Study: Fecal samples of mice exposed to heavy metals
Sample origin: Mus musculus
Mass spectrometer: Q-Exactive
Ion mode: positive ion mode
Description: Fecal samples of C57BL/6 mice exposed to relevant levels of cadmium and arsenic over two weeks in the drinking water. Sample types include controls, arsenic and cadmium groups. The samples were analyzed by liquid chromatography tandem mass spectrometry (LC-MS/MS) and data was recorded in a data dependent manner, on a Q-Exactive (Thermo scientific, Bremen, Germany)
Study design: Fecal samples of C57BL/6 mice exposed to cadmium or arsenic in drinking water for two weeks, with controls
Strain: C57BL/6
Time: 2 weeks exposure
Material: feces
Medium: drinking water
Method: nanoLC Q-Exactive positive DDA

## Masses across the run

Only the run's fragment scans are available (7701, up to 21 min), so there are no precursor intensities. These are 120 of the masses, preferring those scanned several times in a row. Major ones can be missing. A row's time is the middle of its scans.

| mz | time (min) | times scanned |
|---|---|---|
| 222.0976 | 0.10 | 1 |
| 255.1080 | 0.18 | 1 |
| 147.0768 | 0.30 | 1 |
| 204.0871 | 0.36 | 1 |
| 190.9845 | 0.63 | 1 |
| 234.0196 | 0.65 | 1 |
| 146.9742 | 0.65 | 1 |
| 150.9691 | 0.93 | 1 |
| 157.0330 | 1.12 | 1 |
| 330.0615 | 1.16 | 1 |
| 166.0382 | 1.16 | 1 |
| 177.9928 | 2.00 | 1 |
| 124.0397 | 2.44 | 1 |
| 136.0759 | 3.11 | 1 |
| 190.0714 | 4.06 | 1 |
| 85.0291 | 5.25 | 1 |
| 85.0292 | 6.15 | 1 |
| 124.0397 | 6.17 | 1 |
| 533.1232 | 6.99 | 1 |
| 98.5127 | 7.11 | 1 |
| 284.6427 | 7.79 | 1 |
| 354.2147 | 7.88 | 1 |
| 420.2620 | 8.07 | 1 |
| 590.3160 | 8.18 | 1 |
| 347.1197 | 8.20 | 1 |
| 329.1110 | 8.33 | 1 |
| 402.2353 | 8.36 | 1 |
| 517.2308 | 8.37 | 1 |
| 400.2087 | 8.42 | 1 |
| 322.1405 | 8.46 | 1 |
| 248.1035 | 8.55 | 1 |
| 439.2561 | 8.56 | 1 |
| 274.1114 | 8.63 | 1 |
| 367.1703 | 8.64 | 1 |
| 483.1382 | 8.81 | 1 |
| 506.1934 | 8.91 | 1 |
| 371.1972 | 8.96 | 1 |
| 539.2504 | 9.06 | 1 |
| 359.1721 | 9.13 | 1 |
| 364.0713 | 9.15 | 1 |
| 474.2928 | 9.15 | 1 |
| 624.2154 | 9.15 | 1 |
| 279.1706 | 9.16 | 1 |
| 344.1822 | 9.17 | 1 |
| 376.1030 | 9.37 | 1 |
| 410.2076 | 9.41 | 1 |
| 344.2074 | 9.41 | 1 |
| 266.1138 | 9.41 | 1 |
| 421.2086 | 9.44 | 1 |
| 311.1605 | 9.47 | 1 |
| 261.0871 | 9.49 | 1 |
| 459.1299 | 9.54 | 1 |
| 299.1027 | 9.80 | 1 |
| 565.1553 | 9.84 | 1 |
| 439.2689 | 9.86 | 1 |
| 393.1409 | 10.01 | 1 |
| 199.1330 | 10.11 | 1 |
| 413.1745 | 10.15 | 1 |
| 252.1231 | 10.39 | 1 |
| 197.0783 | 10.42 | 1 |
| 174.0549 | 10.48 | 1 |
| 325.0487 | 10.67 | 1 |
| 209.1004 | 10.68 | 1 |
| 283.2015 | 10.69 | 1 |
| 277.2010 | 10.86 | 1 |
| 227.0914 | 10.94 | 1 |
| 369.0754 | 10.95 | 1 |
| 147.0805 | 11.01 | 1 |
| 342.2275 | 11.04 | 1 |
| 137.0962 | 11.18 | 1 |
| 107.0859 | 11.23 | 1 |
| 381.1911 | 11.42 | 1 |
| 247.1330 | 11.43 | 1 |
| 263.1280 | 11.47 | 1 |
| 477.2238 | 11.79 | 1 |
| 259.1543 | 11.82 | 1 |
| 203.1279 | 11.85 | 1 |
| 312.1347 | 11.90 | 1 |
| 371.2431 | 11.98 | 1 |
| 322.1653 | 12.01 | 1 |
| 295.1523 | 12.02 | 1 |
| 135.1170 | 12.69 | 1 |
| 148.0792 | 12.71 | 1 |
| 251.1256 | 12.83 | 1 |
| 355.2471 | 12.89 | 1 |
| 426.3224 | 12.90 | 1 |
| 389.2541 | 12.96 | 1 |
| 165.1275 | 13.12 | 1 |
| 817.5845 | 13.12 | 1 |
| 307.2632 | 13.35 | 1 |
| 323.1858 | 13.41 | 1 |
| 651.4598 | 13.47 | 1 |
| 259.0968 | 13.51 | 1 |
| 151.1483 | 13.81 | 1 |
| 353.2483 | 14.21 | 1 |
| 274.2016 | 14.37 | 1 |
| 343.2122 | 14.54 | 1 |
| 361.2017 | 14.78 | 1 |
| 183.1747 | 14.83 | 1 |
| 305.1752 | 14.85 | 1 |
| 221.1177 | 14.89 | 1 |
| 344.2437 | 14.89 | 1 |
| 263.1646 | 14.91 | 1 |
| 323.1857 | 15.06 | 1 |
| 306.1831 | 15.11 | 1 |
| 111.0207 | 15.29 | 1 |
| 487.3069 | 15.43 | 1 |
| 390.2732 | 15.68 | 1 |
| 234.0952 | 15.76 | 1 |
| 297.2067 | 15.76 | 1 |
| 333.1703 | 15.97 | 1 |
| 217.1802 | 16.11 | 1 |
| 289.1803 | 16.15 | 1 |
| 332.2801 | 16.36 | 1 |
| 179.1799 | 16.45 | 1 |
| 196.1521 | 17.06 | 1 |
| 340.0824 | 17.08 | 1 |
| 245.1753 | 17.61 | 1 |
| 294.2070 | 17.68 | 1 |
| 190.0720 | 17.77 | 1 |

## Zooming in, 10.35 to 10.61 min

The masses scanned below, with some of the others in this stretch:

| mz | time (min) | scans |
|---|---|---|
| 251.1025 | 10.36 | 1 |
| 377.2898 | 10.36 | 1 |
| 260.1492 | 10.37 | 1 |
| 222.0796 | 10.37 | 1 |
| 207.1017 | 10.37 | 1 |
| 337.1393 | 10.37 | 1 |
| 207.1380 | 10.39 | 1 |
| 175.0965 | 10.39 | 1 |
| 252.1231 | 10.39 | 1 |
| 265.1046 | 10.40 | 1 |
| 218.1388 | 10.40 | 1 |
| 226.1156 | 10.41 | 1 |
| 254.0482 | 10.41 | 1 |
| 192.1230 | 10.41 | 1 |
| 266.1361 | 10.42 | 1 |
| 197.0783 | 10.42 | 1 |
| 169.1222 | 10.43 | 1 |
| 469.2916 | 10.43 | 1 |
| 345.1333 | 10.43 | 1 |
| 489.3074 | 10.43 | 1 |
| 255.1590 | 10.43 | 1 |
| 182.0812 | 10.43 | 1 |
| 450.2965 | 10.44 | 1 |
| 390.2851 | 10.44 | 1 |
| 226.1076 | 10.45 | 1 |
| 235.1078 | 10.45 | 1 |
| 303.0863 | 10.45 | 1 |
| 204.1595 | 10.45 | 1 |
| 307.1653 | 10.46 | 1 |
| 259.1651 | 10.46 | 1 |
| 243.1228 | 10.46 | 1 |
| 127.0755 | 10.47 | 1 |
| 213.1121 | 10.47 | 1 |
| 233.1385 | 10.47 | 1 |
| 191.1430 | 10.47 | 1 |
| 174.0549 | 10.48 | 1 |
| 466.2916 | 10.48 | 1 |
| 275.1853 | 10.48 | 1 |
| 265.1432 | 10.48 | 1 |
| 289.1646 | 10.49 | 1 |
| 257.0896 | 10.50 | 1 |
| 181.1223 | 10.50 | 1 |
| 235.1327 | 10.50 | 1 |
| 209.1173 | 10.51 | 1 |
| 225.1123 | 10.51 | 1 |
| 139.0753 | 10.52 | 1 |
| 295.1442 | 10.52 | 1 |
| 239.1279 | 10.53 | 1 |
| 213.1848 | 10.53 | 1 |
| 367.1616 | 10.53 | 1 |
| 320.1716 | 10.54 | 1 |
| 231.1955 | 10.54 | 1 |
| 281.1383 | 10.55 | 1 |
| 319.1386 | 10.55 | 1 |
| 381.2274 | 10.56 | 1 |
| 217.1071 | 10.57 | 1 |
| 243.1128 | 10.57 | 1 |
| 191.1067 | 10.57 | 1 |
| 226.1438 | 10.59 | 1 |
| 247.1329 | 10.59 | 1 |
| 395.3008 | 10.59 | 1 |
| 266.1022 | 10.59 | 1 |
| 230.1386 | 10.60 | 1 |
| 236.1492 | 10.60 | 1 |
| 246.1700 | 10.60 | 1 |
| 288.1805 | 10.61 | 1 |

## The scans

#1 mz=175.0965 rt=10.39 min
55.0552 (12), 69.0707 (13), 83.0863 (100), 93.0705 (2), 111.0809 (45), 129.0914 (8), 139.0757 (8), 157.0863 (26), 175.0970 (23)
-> Neutral formula C8H14O4 ([M+H]+); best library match Suberic acid, SMILES O=C(O)CCCCCCC(=O)O. Lipid shorthand: FA 8:1;O2. Class: Lipids and lipid-like molecules / Fatty Acyls.
Peak formulas, by exact mass:
- 55.0552 C4H7+
- 69.0707 C5H9+
- 83.0863 C6H11+
- 93.0705 C7H9+
- 111.0809 C7H11O+
- 129.0914 C7H13O2+
- 139.0757 C8H11O2+
- 157.0863 C8H13O3+
- 175.0970 C8H15O4+ (precursor)

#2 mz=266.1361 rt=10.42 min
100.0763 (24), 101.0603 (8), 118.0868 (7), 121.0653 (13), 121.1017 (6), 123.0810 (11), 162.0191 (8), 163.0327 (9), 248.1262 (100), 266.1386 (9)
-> Best ion formula, uncertain: C12H21NNaO4+. Another ion of the same compound would help confirm this. Confidence 0.67.
Peak formulas, by exact mass:
- 100.0763 C5H10NO+
- 101.0603 C5H9O2+
- 118.0868 C5H12NO2+
- 121.0653 C8H9O+
- 121.1017 C9H13+
- 123.0810 C8H11O+
- 248.1262 C12H19NNaO3+
- 266.1386 C12H21NNaO4+ (precursor)

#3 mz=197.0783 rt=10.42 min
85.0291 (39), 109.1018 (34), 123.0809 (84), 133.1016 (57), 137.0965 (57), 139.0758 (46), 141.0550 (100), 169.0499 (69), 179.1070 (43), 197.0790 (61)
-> Comes out with scan 1, and together they fit one molecule, C8H14O4, as [M+H]+ there and [M+Na]+ here. That would make the ion C8H14NaO4+.
Peak formulas, by exact mass:
- 85.0291 C4H5O2+
- 123.0809 C8H11O+
- 139.0758 C8H11O2+
- 141.0550 C7H9O3+
- 197.0790 C8H14NaO4+ (precursor)

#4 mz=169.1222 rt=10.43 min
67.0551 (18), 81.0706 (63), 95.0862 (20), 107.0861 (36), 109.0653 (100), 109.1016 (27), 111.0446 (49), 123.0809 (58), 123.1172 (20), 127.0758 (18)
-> Composition C10H17O2+; not identified further. Confidence 1.00.
Peak formulas, by exact mass:
- 67.0551 C5H7+
- 81.0706 C6H9+
- 95.0862 C7H11+
- 107.0861 C8H11+
- 109.0653 C7H9O+
- 109.1016 C8H13+
- 111.0446 C6H7O2+
- 123.0809 C8H11O+
- 123.1172 C9H15+
- 127.0758 C7H11O2+

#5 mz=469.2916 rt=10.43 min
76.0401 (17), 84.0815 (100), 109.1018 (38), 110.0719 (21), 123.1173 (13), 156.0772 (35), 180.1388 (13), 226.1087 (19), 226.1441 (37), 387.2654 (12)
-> Low-mass fragments fit 156.0772 C6H10N3O2+, 123.1173 C9H15+, 109.1018 C8H13+, 84.0815 C5H10N+, 76.0401 C2H6NO2+.

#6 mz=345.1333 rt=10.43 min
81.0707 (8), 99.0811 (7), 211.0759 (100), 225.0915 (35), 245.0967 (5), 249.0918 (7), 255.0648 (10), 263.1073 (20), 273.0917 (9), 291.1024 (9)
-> Ion C19H21O6+, likely [M+H]+ of C19H20O6; structure open. Confidence 0.80.
Peak formulas, by exact mass:
- 81.0707 C6H9+
- 99.0811 C6H11O+
- 211.0759 C14H11O2+
- 225.0915 C15H13O2+
- 245.0967 C18H13O+
- 249.0918 C17H13O2+
- 263.1073 C18H15O2+
- 273.0917 C19H13O2+
- 291.1024 C19H15O3+
Possible structures for C19H20O6 [M+H]+ (probability):
- carpinontriol B, O=C1CCc2ccc(O)c(c2)-c2cc(ccc2O)CC(O)C(O)C1O, p=0.09
- O=C1CC(O)Cc2ccc(O)c(c2)-c2cc(ccc2O)CC(O)C1O, p=0.05
- Carpinontriol A, O=C1CC(O)C(O)Cc2ccc(O)c(c2)-c2cc(ccc2O)CC1O, p=0.04
- something else, p=0.82

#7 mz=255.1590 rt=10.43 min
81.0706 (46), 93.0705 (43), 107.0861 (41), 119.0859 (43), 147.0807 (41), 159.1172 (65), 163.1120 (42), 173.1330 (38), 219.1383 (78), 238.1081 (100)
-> Ion C14H23O4+, likely [M+H]+ of C14H22O4; structure open. Confidence 0.81.
Peak formulas, by exact mass:
- 81.0706 C6H9+
- 93.0705 C7H9+
- 107.0861 C8H11+
- 119.0859 C9H11+
- 159.1172 C12H15+
- 163.1120 C11H15O+
- 173.1330 C13H17+
- 219.1383 C14H19O2+

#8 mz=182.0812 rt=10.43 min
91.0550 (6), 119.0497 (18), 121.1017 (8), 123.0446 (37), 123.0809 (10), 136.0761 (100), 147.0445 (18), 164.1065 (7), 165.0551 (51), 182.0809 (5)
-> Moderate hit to Tyrosine, c1cc(CC(N)C(=O)O)ccc1O; C9H11NO3 as [M+H]+. The formula is firmer than the structure. Class: Organic acids and derivatives / Carboxylic acids and derivatives.
Peak formulas, by exact mass:
- 91.0550 C7H7+
- 119.0497 C8H7O+
- 123.0446 C7H7O2+
- 136.0761 C8H10NO+
- 147.0445 C9H7O2+
- 165.0551 C9H9O3+
- 182.0809 C9H12NO3+ (precursor)

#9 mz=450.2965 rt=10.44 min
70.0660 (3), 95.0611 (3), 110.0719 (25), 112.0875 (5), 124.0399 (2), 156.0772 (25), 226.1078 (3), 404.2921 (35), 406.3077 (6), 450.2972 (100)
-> Composition C24H40N3O5+; not identified further. Another ion of the same compound would help confirm this. Confidence 0.90.
Peak formulas, by exact mass:
- 70.0660 C4H8N+
- 95.0611 C5H7N2+
- 110.0719 C5H8N3+
- 112.0875 C5H10N3+
- 124.0399 C6H6NO2+
- 156.0772 C6H10N3O2+
- 226.1078 C11H16NO4+
- 404.2921 C23H38N3O3+
- 406.3077 C23H40N3O3+
- 450.2972 C24H40N3O5+ (precursor)

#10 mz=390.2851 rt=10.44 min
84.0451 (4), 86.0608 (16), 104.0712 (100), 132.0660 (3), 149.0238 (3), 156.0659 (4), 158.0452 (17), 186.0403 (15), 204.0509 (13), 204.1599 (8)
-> Formula C20H39NO6 ([M+H]+), rings plus double bonds: 2. No structure assigned.
Peak formulas, by exact mass:
- 86.0608 C4H8NO+
- 104.0712 C4H10NO2+
- 156.0659 C7H10NO3+
- 158.0452 C6H8NO4+
- 204.1599 C10H22NO3+

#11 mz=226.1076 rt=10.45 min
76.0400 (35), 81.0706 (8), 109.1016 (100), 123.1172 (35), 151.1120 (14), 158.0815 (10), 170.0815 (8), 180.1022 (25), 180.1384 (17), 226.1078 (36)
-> Best ion formula, uncertain: C11H16NO4+. Confidence 0.90.
Peak formulas, by exact mass:
- 76.0400 C2H6NO2+
- 81.0706 C6H9+
- 109.1016 C8H13+
- 123.1172 C9H15+
- 151.1120 C10H15O+
- 158.0815 C7H12NO3+
- 170.0815 C8H12NO3+
- 180.1022 C10H14NO2+
- 226.1078 C11H16NO4+ (precursor)

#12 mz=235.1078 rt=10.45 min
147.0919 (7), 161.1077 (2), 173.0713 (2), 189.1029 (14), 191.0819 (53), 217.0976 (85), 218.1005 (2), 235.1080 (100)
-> Tentatively 4-(2-hydroxyethyl)-6,7-dimethyl-1H-quinoxaline-2,3-dione, Cc1cc2[nH]c(=O)c(=O)n(CCO)c2cc1C (C12H14N2O3, [M+H]+). Confidence 0.56.
Peak formulas, by exact mass:
- 147.0919 C9H11N2+
- 189.1029 C11H13N2O+
- 191.0819 C10H11N2O2+
- 217.0976 C12H13N2O2+
- 235.1080 C12H15N2O3+ (precursor)
Possible structures for C12H14N2O3 [M+H]+ (probability):
- 4-(2-hydroxyethyl)-6,7-dimethyl-1H-quinoxaline-2,3-dione, Cc1cc2[nH]c(=O)c(=O)n(CCO)c2cc1C, p=0.56
- something else, p=0.44

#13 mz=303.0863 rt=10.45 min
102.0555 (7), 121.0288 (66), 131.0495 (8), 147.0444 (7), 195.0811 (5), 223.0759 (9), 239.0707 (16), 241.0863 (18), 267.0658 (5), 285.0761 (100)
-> Ion C16H15O6+, likely [M+H]+ of C16H14O6; structure open. Confidence 0.86.
Peak formulas, by exact mass:
- 121.0288 C7H5O2+
- 131.0495 C9H7O+
- 147.0444 C9H7O2+
- 195.0811 C14H11O+
- 223.0759 C15H11O2+
- 239.0707 C15H11O3+
- 241.0863 C15H13O3+
- 267.0658 C16H11O4+
- 285.0761 C16H13O5+

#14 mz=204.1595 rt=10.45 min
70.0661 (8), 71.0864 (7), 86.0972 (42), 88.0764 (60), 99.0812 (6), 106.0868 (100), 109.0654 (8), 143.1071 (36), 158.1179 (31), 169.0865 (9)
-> Likely N,N-bis(2-hydroxyethyl)hexanamide, CCCCCC(=O)N(CCO)CCO (C10H21NO3, [M+H]+). Confidence 0.74. Class: Fatty Acyls.
Peak formulas, by exact mass:
- 70.0661 C4H8N+
- 71.0864 C5H11+ (piece *CCCCC)
- 86.0972 C5H12N+
- 88.0764 C4H10NO+
- 99.0812 C6H11O+ (piece *C(=O)CCCCC)
- 106.0868 C4H12NO2+ (piece *N(CCO)CCO)
- 109.0654 C7H9O+
- 143.1071 C8H15O2+
- 158.1179 C8H16NO2+
Possible structures for C10H21NO3 [M+H]+ (probability):
- N,N-bis(2-hydroxyethyl)hexanamide, CCCCCC(=O)N(CCO)CCO, p=0.74
- something else, p=0.26

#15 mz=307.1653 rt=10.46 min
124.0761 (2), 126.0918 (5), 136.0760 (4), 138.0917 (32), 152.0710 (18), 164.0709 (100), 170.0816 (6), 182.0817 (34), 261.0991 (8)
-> Composition C16H23N2O4+; not identified further. Confidence 0.99.
Peak formulas, by exact mass:
- 126.0918 C7H12NO+
- 136.0760 C8H10NO+
- 138.0917 C8H12NO+
- 152.0710 C8H10NO2+
- 164.0709 C9H10NO2+
- 170.0816 C8H12NO3+
- 182.0817 C9H12NO3+

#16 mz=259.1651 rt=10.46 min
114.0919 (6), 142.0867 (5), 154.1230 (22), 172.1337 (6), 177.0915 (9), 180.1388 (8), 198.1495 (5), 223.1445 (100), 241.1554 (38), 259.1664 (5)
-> Ion C12H23N2O4+, likely [M+H]+ of C12H22N2O4; structure open. Confidence 0.88. Class: Fatty Acyls.
Peak formulas, by exact mass:
- 114.0919 C6H12NO+
- 142.0867 C7H12NO2+
- 154.1230 C9H16NO+
- 172.1337 C9H18NO2+
- 177.0915 C11H13O2+
- 180.1388 C11H18NO+
- 198.1495 C11H20NO2+
- 223.1445 C12H19N2O2+
- 241.1554 C12H21N2O3+
- 259.1664 C12H23N2O4+ (precursor)

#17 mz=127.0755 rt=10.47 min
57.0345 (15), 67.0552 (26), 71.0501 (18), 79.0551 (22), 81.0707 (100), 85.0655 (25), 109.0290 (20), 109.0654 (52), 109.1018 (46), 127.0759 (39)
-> Ion C7H11O2+, likely [M+H]+ of C7H10O2; structure open. Confidence 0.84.
Peak formulas, by exact mass:
- 57.0345 C3H5O+
- 67.0552 C5H7+
- 71.0501 C4H7O+
- 79.0551 C6H7+
- 81.0707 C6H9+
- 85.0655 C5H9O+
- 109.0654 C7H9O+
- 127.0759 C7H11O2+ (precursor)
Possible structures for C7H10O2 [M+H]+ (probability):
- 5-methylhex-4-ene-2,3-dione, CC(=O)C(=O)C=C(C)C, p=0.04
- 2-oxohept-3-enal, CCCC=CC(=O)C=O, p=0.04
- CC1CC(C)C(=O)C1=O, p=0.04
- 2-methylhex-2-enedial, CC(C=O)=CCCC=O, p=0.04
- something else, p=0.84

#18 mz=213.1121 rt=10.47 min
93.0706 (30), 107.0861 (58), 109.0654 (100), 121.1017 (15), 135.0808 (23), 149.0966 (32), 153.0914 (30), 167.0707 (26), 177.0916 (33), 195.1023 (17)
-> Composition C11H17O4+; not identified further. Confidence 1.00.
Peak formulas, by exact mass:
- 93.0706 C7H9+
- 107.0861 C8H11+
- 109.0654 C7H9O+
- 121.1017 C9H13+
- 135.0808 C9H11O+
- 149.0966 C10H13O+
- 153.0914 C9H13O2+
- 167.0707 C9H11O3+
- 177.0916 C11H13O2+
- 195.1023 C11H15O3+

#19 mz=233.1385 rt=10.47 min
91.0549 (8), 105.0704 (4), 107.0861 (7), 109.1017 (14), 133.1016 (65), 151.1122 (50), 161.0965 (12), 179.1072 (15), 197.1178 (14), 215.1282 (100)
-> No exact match. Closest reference: Hydroxysebacic acid, O=C(O)CCCCCCC(O)CC(=O)O ([M+H]+ 219.1227), shifted by +14.0157 (+CH2). So [M+H]+ of C11H20O5. Probably one more CH2 (methylated form or homolog); the site is not known. The scaffold is a hypothesis.
Peak formulas, by exact mass:
- 91.0549 C7H7+
- 105.0704 C8H9+
- 107.0861 C8H11+
- 109.1017 C8H13+
- 133.1016 C10H13+
- 151.1122 C10H15O+
- 161.0965 C11H13O+
- 179.1072 C11H15O2+
- 197.1178 C11H17O3+
- 215.1282 C11H19O4+

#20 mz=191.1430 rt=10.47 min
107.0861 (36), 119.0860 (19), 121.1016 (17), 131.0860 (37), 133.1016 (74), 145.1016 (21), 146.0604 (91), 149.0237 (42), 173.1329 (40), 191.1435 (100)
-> Composition C13H19O+; not identified further. Confidence 1.00.
Peak formulas, by exact mass:
- 107.0861 C8H11+
- 119.0860 C9H11+
- 121.1016 C9H13+
- 131.0860 C10H11+
- 133.1016 C10H13+
- 145.1016 C11H13+
- 173.1329 C13H17+
- 191.1435 C13H19O+ (precursor)

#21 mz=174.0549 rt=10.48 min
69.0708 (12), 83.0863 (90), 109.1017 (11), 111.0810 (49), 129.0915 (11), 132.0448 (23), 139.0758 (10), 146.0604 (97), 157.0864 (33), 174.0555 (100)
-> Best ion formula, uncertain: C10H8NO2+. The call may need more than this one scan.

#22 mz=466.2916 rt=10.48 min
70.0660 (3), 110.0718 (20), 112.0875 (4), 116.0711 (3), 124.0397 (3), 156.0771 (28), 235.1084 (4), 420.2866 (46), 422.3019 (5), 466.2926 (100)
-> Best ion formula, uncertain: C24H40N3O6+. This scan alone may not settle the call. Confidence 0.69.
Peak formulas, by exact mass:
- 70.0660 C4H8N+
- 110.0718 C5H8N3+
- 112.0875 C5H10N3+
- 116.0711 C5H10NO2+
- 124.0397 C6H6NO2+
- 156.0771 C6H10N3O2+
- 235.1084 C12H15N2O3+
- 420.2866 C23H38N3O4+
- 422.3019 C23H40N3O4+
- 466.2926 C24H40N3O6+ (precursor)

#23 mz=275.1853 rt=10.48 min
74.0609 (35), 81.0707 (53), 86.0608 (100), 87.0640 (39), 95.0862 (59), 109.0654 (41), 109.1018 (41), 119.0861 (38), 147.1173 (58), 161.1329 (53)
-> Low-mass fragments fit 119.0861 C9H11+, 109.1018 C8H13+, 95.0862 C7H11+, 86.0608 C4H8NO+, 81.0707 C6H9+, 74.0609 C3H8NO+.

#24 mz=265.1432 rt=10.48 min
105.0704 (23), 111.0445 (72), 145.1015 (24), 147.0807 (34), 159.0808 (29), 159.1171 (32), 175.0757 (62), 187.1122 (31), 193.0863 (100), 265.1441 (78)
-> Composition C15H21O4+; not identified further. Confidence 1.00.
Peak formulas, by exact mass:
- 105.0704 C8H9+
- 111.0445 C6H7O2+
- 145.1015 C11H13+
- 147.0807 C10H11O+
- 159.0808 C11H11O+
- 159.1171 C12H15+
- 175.0757 C11H11O2+
- 187.1122 C13H15O+
- 193.0863 C11H13O3+
- 265.1441 C15H21O4+ (precursor)

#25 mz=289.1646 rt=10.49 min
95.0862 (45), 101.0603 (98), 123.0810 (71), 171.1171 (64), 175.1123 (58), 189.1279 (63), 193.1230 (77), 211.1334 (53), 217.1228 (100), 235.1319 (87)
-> Ion C14H25O6+, likely [M+H]+ of C14H24O6; structure open. Confidence 0.78.
Peak formulas, by exact mass:
- 95.0862 C7H11+
- 101.0603 C5H9O2+
- 123.0810 C8H11O+
- 171.1171 C13H15+
- 175.1123 C12H15O+
- 189.1279 C13H17O+
- 193.1230 C12H17O2+
- 211.1334 C12H19O3+
- 217.1228 C14H17O2+

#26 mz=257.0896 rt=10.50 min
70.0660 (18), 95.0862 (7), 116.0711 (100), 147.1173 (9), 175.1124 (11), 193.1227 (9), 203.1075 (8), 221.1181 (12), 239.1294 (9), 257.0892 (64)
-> Elutes with scan 12, and the two masses fit one molecule, C12H14N2O3, as [M+H]+ there and [M+Na]+ here. Without that clue: Losses from the precursor: C2H8NO4P to 116.0711. Low-mass fragments fit 116.0711 C5H10NO2+, 95.0862 C7H11+, 70.0660 C4H8N+.

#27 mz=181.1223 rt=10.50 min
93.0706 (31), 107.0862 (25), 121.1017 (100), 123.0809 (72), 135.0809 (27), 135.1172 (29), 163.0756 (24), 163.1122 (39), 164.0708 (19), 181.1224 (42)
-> Composition C11H17O2+; not identified further. Confidence 1.00.
Peak formulas, by exact mass:
- 93.0706 C7H9+
- 107.0862 C8H11+
- 121.1017 C9H13+
- 123.0809 C8H11O+
- 135.0809 C9H11O+
- 135.1172 C10H15+
- 163.1122 C11H15O+
- 181.1224 C11H17O2+ (precursor)

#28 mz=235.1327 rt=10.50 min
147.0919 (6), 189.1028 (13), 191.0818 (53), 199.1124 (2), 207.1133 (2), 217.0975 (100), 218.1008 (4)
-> Best ion formula, uncertain: C14H19O3+. This scan alone may not settle the call.

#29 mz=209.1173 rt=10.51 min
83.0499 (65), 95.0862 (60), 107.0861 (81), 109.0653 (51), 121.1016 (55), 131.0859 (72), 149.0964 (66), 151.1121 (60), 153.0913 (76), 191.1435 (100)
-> Composition C12H17O3+; not identified further. Confidence 1.00.
Peak formulas, by exact mass:
- 83.0499 C5H7O+
- 95.0862 C7H11+
- 107.0861 C8H11+
- 109.0653 C7H9O+
- 121.1016 C9H13+
- 131.0859 C10H11+
- 149.0964 C10H13O+
- 151.1121 C10H15O+
- 153.0913 C9H13O2+

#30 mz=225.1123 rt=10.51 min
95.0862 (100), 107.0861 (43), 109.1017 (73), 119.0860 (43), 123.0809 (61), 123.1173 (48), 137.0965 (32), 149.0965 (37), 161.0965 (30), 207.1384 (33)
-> Ion C12H17O4+, likely [M+H]+ of C12H16O4; structure open. This scan alone may not settle the call. Confidence 0.78.
Peak formulas, by exact mass:
- 95.0862 C7H11+
- 107.0861 C8H11+
- 109.1017 C8H13+
- 119.0860 C9H11+
- 123.0809 C8H11O+
- 123.1173 C9H15+
- 137.0965 C9H13O+
- 149.0965 C10H13O+
- 161.0965 C11H13O+

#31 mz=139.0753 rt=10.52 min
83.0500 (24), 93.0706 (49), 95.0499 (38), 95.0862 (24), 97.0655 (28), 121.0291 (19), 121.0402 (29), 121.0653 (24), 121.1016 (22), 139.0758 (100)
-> Ion C8H11O2+, likely [M+H]+ of C8H10O2; structure open. Confidence 0.96.
Peak formulas, by exact mass:
- 83.0500 C5H7O+
- 93.0706 C7H9+
- 95.0499 C6H7O+
- 95.0862 C7H11+
- 97.0655 C6H9O+
- 121.0653 C8H9O+
- 139.0758 C8H11O2+ (precursor)

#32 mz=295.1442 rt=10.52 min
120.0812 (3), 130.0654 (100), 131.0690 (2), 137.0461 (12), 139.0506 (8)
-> Composition C18H19N2O2+; not identified further. Confidence 0.99. Class: Carboxylic acids and derivatives.
Peak formulas, by exact mass:
- 130.0654 C9H8N+
- 139.0506 C6H7N2O2+

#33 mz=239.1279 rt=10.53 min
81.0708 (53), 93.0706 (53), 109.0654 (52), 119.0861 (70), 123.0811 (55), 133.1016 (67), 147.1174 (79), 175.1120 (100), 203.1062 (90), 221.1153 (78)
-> Ion C13H19O4+, likely [M+H]+ of C13H18O4; structure open. Confidence 0.84.
Peak formulas, by exact mass:
- 81.0708 C6H9+
- 93.0706 C7H9+
- 109.0654 C7H9O+
- 119.0861 C9H11+
- 123.0811 C8H11O+
- 133.1016 C10H13+
- 147.1174 C11H15+
- 175.1120 C12H15O+

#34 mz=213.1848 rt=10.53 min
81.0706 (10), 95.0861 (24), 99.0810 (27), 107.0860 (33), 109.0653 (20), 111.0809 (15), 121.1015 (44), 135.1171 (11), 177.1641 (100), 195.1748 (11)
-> Ion C13H25O2+, likely [M+H]+ of C13H24O2; structure open. Confidence 0.86.
Peak formulas, by exact mass:
- 81.0706 C6H9+
- 95.0861 C7H11+
- 99.0810 C6H11O+
- 107.0860 C8H11+
- 109.0653 C7H9O+
- 111.0809 C7H11O+
- 135.1171 C10H15+
- 177.1641 C13H21+
- 195.1748 C13H23O+

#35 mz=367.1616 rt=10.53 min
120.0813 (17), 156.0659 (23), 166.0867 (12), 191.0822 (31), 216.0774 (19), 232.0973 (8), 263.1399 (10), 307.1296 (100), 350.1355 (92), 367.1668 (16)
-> Ion C16H23N4O6+, likely [M+NH4]+ of C16H19N3O6; structure open. Confidence 0.73.
Peak formulas, by exact mass:
- 120.0813 C8H10N+
- 156.0659 C7H10NO3+
- 166.0867 C9H12NO2+
- 191.0822 C10H11N2O2+
- 216.0774 C11H10N3O2+
- 232.0973 C13H14NO3+
- 263.1399 C14H19N2O3+
- 307.1296 C15H19N2O5+
- 350.1355 C16H20N3O6+
- 367.1668 C16H23N4O6+ (precursor)

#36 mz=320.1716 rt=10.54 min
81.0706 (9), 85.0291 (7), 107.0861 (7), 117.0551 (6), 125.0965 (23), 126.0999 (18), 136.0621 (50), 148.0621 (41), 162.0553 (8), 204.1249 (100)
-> Ion C15H22N5O3+, likely [M+H]+ of C15H21N5O3; structure open. Confidence 0.94.
Peak formulas, by exact mass:
- 81.0706 C6H9+
- 85.0291 C4H5O2+
- 107.0861 C8H11+
- 117.0551 C5H9O3+
- 125.0965 C8H13O+
- 136.0621 C5H6N5+
- 148.0621 C6H6N5+
- 162.0553 C9H8NO2+
- 204.1249 C10H14N5+

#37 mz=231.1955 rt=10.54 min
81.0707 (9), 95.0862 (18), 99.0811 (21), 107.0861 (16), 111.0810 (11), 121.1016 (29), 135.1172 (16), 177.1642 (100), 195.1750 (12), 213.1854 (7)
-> Ion C13H27O3+, likely [M+H]+ of C13H26O3; structure open. Confidence 0.96.
Peak formulas, by exact mass:
- 81.0707 C6H9+
- 95.0862 C7H11+
- 99.0811 C6H11O+
- 107.0861 C8H11+
- 111.0810 C7H11O+
- 121.1016 C9H13+
- 135.1172 C10H15+
- 177.1642 C13H21+
- 195.1750 C13H23O+
- 213.1854 C13H25O2+

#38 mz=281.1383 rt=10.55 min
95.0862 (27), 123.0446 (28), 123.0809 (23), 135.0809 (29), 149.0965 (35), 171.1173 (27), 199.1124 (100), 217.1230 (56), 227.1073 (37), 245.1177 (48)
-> Ion C15H21O5+, likely [M+H]+ of C15H20O5; structure open. Confidence 0.95.
Peak formulas, by exact mass:
- 95.0862 C7H11+
- 123.0446 C7H7O2+
- 123.0809 C8H11O+
- 135.0809 C9H11O+
- 149.0965 C10H13O+
- 171.1173 C13H15+
- 199.1124 C14H15O+
- 217.1230 C14H17O2+
- 227.1073 C15H15O2+
- 245.1177 C15H17O3+

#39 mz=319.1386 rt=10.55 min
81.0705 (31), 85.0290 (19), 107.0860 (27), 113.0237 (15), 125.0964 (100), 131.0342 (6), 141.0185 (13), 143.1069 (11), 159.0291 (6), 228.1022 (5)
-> Composition C14H23O8+; not identified further. Confidence 0.99.
Peak formulas, by exact mass:
- 81.0705 C6H9+
- 85.0290 C4H5O2+
- 107.0860 C8H11+
- 113.0237 C5H5O3+
- 125.0964 C8H13O+
- 131.0342 C5H7O4+
- 141.0185 C6H5O4+
- 143.1069 C8H15O2+
- 159.0291 C6H7O5+

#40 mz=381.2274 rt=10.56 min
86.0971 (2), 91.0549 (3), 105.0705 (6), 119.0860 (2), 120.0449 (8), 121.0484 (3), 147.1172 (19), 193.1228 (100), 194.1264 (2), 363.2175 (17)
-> Losses from the precursor: H2O to 363.2175. Low-mass fragments fit 147.1172 C11H15+, 105.0705 C8H9+.

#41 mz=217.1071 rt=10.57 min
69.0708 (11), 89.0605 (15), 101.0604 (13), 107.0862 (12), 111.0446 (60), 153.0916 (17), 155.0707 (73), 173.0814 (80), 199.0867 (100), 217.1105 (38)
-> Ion C10H17O5+, likely [M+H]+ of C10H16O5; structure open. This scan alone may not settle the call. Confidence 0.76.
Peak formulas, by exact mass:
- 69.0708 C5H9+
- 89.0605 C4H9O2+
- 101.0604 C5H9O2+
- 107.0862 C8H11+
- 111.0446 C6H7O2+
- 153.0916 C9H13O2+
- 155.0707 C8H11O3+
- 173.0814 C8H13O4+
- 217.1105 C10H17O5+ (precursor)

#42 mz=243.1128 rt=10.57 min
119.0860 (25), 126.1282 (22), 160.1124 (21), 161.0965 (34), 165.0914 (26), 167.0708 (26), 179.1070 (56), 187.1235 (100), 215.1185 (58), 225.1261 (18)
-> Composition C14H15N2O2+; not identified further. Another ion of the same compound would help confirm this. Confidence 0.93.
Peak formulas, by exact mass:
- 119.0860 C9H11+
- 160.1124 C11H14N+
- 161.0965 C11H13O+
- 165.0914 C10H13O2+
- 187.1235 C12H15N2+
- 215.1185 C13H15N2O+

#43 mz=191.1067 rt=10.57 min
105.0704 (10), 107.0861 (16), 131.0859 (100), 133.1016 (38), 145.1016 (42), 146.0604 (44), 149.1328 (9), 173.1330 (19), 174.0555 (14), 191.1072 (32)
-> Composition C12H15O2+; not identified further. Confidence 0.99.
Peak formulas, by exact mass:
- 105.0704 C8H9+
- 107.0861 C8H11+
- 131.0859 C10H11+
- 133.1016 C10H13+
- 145.1016 C11H13+
- 191.1072 C12H15O2+ (precursor)

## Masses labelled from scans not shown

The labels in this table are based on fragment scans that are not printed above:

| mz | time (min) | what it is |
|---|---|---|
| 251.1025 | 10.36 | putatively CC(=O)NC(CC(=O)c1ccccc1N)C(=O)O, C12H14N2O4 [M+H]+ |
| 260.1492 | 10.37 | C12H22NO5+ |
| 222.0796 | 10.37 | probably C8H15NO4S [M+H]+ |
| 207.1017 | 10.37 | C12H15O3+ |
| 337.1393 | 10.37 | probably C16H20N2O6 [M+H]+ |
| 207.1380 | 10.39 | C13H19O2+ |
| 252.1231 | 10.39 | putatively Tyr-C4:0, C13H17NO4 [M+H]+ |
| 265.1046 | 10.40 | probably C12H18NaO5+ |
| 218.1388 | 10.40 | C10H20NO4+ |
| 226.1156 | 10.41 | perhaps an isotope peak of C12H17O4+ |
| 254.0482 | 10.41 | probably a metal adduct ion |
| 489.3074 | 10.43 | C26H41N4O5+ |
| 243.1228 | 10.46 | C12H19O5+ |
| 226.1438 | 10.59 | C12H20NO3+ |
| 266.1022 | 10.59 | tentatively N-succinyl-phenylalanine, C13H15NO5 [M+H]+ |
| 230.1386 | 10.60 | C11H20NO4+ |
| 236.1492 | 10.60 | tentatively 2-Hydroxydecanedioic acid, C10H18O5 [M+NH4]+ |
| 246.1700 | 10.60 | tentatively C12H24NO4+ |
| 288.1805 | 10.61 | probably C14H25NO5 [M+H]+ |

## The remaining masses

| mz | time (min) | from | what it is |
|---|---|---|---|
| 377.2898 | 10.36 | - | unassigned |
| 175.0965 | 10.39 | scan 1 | putatively Suberic acid, C8H14O4 [M+H]+ |
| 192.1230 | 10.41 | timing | probably [M+NH4]+ of the molecule that gives 175.0965 (putatively Suberic acid) |
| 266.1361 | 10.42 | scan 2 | tentatively C12H21NNaO4+ |
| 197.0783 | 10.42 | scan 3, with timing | probably [M+Na]+ of the molecule that gives 175.0965 (putatively Suberic acid) |
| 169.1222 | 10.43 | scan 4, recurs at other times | C10H17O2+ (perhaps background, or a peak's tail) |
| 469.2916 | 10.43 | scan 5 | unassigned |
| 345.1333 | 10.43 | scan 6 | probably C19H20O6 [M+H]+ |
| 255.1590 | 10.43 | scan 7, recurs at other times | probably C14H22O4 [M+H]+ (perhaps background, or a peak's tail) |
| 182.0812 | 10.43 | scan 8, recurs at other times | tentatively Tyrosine or an isomer, C9H11NO3 [M+H]+ (perhaps background, or a peak's tail) |
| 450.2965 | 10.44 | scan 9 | probably C24H40N3O5+ |
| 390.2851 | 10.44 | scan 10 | probably C20H39NO6 [M+H]+ |
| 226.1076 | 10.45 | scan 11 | tentatively C11H16NO4+ |
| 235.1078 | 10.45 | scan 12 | tentatively 4-(2-hydroxyethyl)-6,7-dimethyl-1H-quinoxaline-2,3-dione, C12H14N2O3 [M+H]+ |
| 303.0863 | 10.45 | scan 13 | probably C16H14O6 [M+H]+ |
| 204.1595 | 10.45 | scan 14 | likely N,N-bis(2-hydroxyethyl)hexanamide, C10H21NO3 [M+H]+, usually a lab contaminant |
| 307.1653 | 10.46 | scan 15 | C16H23N2O4+ |
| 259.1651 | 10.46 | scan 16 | probably C12H22N2O4 [M+H]+ |
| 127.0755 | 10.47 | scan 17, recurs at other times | probably C7H10O2 [M+H]+ (perhaps background, or a peak's tail) |
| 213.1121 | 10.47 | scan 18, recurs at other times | C11H17O4+ (perhaps background, or a peak's tail) |
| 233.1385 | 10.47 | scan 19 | probably C11H20O5 [M+H]+ |
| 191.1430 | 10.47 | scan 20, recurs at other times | C13H19O+ (perhaps background, or a peak's tail) |
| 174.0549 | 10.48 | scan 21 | tentatively C10H8NO2+ |
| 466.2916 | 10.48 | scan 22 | tentatively C24H40N3O6+ |
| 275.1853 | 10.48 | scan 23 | unassigned |
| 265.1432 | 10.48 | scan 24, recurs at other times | C15H21O4+ (perhaps background, or a peak's tail) |
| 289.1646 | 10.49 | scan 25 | probably C14H24O6 [M+H]+ |
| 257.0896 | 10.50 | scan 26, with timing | probably [M+Na]+ of the molecule that gives 235.1078 (C12H14N2O3) |
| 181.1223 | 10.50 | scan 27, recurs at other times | C11H17O2+ (perhaps background, or a peak's tail) |
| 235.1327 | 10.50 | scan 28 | tentatively C14H19O3+ |
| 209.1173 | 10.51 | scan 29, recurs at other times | C12H17O3+ (perhaps background, or a peak's tail) |
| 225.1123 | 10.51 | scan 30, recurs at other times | probably C12H16O4 [M+H]+ (perhaps background, or a peak's tail) |
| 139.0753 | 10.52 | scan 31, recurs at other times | probably C8H10O2 [M+H]+ (perhaps background, or a peak's tail) |
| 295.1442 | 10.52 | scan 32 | C18H19N2O2+ |
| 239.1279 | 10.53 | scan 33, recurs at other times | probably C13H18O4 [M+H]+ (perhaps background, or a peak's tail) |
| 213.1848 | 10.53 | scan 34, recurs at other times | probably C13H24O2 [M+H]+ (perhaps background, or a peak's tail) |
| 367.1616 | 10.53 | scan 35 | probably C16H19N3O6 [M+NH4]+ |
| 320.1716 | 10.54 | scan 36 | probably C15H21N5O3 [M+H]+ |
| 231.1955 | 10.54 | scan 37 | probably C13H26O3 [M+H]+ |
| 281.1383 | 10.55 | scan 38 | probably C15H20O5 [M+H]+ |
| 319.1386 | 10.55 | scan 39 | C14H23O8+ |
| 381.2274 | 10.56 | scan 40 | unassigned |
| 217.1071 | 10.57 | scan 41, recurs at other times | probably C10H16O5 [M+H]+ (perhaps background, or a peak's tail) |
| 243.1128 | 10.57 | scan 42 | probably C14H15N2O2+ |
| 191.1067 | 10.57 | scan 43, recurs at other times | C12H15O2+ (perhaps background, or a peak's tail) |
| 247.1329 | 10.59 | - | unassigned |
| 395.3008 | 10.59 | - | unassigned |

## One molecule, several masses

- At 10.39 min, 3 masses probably come from one molecule, putatively Suberic acid (C8H14O4): 175.0965 [M+H]+, 197.0783 [M+Na]+ and 192.1230 [M+NH4]+.
- At 10.45 min, 2 masses probably come from one molecule, tentatively 4-(2-hydroxyethyl)-6,7-dimethyl-1H-quinoxaline-2,3-dione (C12H14N2O3): 235.1078 [M+H]+ and 257.0896 [M+Na]+.